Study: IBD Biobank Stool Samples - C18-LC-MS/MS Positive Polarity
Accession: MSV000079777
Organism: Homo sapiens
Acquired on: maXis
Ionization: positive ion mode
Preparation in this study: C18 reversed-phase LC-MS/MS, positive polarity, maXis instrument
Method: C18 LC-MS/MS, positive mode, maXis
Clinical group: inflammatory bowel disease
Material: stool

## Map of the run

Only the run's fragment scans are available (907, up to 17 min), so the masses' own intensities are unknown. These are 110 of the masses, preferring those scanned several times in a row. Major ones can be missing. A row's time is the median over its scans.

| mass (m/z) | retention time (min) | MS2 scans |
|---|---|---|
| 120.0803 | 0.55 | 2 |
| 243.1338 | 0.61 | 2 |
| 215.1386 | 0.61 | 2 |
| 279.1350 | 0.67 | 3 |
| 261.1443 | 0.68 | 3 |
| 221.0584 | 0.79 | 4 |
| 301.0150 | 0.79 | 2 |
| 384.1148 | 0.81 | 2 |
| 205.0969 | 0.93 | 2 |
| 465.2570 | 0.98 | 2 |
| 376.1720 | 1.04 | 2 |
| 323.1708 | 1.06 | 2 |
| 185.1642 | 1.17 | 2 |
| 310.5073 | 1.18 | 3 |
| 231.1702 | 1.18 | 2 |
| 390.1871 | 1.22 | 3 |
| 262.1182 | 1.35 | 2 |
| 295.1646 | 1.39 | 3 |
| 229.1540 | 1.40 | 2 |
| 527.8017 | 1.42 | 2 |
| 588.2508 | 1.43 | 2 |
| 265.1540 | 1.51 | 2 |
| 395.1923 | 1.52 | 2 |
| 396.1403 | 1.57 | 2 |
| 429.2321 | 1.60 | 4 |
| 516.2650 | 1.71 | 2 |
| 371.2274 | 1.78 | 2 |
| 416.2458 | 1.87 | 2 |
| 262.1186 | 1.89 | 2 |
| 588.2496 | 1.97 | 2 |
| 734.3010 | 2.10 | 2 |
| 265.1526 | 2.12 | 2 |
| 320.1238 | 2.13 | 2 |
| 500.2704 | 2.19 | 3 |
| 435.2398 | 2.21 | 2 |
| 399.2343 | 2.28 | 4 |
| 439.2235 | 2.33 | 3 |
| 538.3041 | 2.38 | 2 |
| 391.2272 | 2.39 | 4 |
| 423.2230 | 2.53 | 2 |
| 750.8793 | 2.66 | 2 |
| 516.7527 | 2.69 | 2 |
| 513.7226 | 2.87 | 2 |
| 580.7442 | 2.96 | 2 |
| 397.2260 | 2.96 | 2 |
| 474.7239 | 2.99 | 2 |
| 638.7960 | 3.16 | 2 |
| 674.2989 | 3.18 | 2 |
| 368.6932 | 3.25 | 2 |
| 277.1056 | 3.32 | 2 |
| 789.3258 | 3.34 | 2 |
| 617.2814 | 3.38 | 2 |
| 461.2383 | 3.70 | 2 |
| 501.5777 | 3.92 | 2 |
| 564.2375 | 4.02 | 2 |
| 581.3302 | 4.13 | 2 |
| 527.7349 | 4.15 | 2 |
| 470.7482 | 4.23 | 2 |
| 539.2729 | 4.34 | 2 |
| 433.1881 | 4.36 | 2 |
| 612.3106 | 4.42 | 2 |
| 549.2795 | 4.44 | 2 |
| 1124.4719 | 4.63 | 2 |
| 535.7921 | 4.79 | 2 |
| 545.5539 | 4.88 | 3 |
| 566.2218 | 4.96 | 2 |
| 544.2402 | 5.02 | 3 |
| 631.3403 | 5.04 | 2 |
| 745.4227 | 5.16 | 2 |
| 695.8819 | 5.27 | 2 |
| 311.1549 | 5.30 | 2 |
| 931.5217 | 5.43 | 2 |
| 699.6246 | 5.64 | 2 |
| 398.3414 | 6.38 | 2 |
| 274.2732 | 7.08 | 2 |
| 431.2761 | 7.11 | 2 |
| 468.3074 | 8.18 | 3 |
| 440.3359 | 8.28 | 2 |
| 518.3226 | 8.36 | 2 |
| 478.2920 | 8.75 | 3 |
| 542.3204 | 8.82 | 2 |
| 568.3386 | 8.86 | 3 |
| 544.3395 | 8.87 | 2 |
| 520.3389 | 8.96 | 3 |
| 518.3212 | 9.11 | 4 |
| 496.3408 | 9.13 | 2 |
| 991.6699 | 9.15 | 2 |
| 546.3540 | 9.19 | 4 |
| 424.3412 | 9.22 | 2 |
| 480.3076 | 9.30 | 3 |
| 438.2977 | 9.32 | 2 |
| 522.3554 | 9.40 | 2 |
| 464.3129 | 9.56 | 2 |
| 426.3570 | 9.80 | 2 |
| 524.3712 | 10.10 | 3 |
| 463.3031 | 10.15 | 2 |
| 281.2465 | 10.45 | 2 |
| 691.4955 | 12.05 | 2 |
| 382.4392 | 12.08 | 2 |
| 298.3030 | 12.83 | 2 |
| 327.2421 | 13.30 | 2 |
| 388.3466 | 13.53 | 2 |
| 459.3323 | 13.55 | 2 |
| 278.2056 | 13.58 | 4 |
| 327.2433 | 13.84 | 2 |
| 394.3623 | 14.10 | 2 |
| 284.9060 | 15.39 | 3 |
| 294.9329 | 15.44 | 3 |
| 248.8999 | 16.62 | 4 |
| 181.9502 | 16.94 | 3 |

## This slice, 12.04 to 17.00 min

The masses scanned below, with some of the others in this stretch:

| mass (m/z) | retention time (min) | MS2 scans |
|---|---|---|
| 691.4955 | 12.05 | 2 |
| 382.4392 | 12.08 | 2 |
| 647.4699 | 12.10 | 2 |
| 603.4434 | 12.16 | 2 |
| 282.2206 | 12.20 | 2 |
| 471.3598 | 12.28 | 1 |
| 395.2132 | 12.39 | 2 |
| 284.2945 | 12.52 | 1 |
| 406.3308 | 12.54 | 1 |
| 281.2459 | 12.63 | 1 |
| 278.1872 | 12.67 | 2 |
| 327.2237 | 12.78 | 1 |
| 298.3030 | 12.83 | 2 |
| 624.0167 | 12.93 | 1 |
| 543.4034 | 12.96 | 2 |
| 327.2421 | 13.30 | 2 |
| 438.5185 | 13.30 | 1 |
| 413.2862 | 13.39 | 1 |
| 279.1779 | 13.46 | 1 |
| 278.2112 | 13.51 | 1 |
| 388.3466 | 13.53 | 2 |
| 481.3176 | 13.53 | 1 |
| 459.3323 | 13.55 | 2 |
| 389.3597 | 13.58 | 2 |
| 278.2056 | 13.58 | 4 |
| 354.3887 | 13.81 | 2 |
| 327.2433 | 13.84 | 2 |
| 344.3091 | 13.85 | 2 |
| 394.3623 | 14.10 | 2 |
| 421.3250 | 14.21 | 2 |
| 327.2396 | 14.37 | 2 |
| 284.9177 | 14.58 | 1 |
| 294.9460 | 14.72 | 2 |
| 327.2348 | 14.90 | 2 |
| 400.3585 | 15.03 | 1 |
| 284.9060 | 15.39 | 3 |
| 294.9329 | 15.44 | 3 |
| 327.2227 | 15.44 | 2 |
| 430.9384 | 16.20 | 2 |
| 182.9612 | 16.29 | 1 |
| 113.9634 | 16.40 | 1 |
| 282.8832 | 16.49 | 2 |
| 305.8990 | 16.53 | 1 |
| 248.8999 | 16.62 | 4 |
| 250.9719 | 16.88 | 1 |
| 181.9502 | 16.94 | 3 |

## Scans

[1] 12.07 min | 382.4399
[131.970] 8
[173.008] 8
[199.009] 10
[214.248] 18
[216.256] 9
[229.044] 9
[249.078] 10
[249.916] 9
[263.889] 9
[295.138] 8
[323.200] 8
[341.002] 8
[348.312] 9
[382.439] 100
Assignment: Best ion formula, uncertain: C26H56N+. A better scan would help confirm this.

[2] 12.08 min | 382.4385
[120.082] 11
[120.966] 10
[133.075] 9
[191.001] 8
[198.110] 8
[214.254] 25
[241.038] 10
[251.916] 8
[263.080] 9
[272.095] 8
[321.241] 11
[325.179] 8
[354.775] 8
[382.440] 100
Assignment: Best ion formula, uncertain: C26H56N+. A better scan would help confirm this.

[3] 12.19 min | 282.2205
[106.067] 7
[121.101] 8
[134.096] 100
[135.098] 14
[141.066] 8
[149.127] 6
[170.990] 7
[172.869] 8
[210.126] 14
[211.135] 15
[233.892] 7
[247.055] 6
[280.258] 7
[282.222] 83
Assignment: Best ion formula, uncertain: C20H28N+. Confidence 0.55.
Annotated peaks:
  m/z 121.101 C9H13+
  m/z 134.096 C9H12N+
  m/z 210.126 C15H16N+
  m/z 211.135 C15H17N+•
  m/z 282.222 precursor

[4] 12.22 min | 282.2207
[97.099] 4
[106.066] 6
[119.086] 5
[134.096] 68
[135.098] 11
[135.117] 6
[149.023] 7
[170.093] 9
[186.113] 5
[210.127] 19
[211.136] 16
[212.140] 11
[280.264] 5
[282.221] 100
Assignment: Likely formula C20H27N ([M+H]+, ion C20H28N+). Confidence 0.89.
Annotated peaks:
  m/z 106.066 C7H8N+
  m/z 119.086 C9H11+
  m/z 134.096 C9H12N+
  m/z 135.117 C10H15+
  m/z 210.127 C15H16N+
  m/z 211.136 C15H17N+•
  m/z 282.221 precursor

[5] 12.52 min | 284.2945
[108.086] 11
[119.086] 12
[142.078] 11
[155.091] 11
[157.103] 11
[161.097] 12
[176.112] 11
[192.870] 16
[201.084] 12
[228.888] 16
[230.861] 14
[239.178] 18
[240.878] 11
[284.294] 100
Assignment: Best ion formula, uncertain: C18H38NO+. Much of the strong signal is not assigned to this ion.

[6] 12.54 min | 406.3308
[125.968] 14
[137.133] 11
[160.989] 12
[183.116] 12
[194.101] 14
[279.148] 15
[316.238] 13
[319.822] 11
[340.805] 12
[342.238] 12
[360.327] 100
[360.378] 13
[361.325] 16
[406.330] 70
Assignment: Composition C25H44NO3+; not identified further.

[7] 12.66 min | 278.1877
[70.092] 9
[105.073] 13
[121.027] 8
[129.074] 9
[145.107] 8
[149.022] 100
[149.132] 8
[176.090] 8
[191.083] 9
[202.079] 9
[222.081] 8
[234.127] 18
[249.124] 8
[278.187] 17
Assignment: Low-mass fragments fit 149.132 C11H17+.

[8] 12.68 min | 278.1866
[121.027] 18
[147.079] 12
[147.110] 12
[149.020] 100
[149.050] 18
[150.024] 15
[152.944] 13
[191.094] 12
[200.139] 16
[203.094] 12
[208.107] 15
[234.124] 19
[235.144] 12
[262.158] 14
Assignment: Mass differences fit C6H6 to 200.139. Candidate ion formulas, none certain: C15H24N3O2+ 0.10.

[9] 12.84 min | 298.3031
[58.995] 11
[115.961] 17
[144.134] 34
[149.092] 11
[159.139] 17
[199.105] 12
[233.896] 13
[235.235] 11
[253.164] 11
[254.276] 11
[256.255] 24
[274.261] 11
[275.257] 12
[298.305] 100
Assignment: Mass differences fit C3H6 to 256.255.

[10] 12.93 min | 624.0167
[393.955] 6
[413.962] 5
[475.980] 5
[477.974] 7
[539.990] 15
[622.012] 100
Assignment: Reads as inorganic or metal-containing ion. Confidence 0.80.

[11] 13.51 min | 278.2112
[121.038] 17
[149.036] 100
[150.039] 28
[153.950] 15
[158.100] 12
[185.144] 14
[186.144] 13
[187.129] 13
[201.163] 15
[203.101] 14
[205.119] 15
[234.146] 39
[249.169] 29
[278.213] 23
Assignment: Best ion formula, uncertain: C17H28NO2+. Much of the strong signal is not assigned to this ion.

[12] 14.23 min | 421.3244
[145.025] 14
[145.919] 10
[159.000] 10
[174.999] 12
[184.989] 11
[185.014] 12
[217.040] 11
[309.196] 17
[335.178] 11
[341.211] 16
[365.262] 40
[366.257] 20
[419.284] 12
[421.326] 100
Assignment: Mass differences fit C4H8 to 365.262.

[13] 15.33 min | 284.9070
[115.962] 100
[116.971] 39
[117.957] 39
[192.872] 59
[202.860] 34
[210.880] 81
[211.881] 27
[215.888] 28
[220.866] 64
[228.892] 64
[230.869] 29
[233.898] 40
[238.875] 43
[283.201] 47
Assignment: Reads as inorganic or metal-containing ion. A better scan would help confirm this. Confidence 0.78.

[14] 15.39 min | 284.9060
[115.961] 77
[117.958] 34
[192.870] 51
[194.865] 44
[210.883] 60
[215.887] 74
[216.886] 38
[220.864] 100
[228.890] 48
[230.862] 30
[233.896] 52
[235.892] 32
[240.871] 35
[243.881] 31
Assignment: Reads as inorganic or metal-containing ion. Confidence 0.80.

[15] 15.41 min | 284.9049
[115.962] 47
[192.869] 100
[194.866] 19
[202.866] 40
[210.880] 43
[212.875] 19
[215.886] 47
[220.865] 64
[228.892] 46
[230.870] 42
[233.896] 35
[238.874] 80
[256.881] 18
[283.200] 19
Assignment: Reads as inorganic or metal-containing ion. A better scan would help confirm this. Confidence 0.76.

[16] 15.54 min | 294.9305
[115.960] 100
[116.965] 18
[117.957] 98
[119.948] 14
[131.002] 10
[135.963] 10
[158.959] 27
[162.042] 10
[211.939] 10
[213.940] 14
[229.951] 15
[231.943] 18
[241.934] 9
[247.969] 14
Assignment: Unassigned.

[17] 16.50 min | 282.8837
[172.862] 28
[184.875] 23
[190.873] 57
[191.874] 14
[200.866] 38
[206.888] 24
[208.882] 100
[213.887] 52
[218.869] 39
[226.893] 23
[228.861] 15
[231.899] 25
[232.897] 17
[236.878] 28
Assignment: Reads as inorganic or metal-containing ion. Confidence 0.80.

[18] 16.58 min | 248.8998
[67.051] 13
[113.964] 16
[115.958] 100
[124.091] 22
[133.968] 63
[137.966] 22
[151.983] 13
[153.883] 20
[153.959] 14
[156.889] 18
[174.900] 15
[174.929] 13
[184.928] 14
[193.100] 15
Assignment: Reads as inorganic or metal-containing ion. A better scan would help confirm this. Confidence 0.78.

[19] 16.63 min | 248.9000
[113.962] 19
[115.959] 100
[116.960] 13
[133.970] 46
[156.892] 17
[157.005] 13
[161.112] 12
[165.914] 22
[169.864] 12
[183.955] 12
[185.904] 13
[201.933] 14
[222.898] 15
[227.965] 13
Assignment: Reads as inorganic or metal-containing ion. A better scan would help confirm this. Confidence 0.78.

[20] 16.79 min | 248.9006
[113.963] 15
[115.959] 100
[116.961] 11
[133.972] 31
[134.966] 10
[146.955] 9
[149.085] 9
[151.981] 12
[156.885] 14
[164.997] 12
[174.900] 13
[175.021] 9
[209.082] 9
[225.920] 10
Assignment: Reads as inorganic or metal-containing ion. A better scan would help confirm this. Confidence 0.76.

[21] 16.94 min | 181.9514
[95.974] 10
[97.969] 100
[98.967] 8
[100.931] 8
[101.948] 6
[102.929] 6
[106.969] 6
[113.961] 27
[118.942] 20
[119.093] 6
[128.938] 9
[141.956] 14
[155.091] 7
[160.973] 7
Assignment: Reads as inorganic or metal-containing ion. A better scan would help confirm this. Confidence 0.73.

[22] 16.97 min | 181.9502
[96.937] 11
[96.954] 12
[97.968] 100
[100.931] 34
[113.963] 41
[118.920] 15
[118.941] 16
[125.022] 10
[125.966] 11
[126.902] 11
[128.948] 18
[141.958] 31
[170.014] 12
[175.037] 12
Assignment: Reads as inorganic or metal-containing ion. A better scan would help confirm this. Confidence 0.78.

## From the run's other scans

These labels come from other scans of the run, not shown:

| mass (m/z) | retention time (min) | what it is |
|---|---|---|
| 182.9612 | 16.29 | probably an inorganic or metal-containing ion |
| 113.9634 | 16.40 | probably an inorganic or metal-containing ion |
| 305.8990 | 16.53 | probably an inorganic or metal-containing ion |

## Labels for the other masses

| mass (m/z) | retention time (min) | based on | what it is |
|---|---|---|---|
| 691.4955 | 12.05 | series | probably a PEG-type polymer or detergent, one of a series 44.026 Da apart in neutral mass |
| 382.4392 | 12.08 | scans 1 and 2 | tentatively C26H56N+ |
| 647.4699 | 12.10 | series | probably a PEG-type polymer or detergent, one of a series 44.026 Da apart in neutral mass |
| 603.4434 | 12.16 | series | probably a PEG-type polymer or detergent, one of a series 44.026 Da apart in neutral mass |
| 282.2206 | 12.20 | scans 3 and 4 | probably C20H27N [M+H]+ |
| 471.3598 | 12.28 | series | probably a PEG-type polymer or detergent, one of a series 44.026 Da apart in neutral mass |
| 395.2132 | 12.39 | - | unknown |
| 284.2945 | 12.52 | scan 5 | tentatively C18H38NO+ (the spectrum may be mixed) |
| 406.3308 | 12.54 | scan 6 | probably C25H44NO3+ |
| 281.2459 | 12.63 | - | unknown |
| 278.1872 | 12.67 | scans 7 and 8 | unknown |
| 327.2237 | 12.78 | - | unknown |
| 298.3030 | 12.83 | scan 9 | unknown |
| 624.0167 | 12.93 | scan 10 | probably an inorganic or metal-containing ion |
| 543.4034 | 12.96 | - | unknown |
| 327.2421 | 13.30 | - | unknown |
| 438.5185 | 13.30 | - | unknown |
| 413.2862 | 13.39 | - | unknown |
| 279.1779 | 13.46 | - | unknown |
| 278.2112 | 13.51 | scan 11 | tentatively C17H28NO2+ (the spectrum may be mixed) |
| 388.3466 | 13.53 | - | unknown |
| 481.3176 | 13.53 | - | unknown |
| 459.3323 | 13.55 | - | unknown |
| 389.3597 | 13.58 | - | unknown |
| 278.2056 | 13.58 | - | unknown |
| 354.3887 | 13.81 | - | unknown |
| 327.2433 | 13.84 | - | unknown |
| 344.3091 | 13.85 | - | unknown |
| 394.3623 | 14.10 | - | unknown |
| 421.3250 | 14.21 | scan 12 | unknown |
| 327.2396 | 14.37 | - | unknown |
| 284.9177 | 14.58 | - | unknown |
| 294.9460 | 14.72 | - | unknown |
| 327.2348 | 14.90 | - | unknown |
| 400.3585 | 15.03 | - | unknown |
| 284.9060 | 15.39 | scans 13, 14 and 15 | probably an inorganic or metal-containing ion |
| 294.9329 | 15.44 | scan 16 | unknown |
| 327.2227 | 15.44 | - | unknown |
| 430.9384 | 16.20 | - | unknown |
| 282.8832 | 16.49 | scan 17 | probably an inorganic or metal-containing ion |
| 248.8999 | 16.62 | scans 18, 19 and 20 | probably an inorganic or metal-containing ion |
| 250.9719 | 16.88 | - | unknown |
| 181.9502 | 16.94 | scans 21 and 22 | probably an inorganic or metal-containing ion |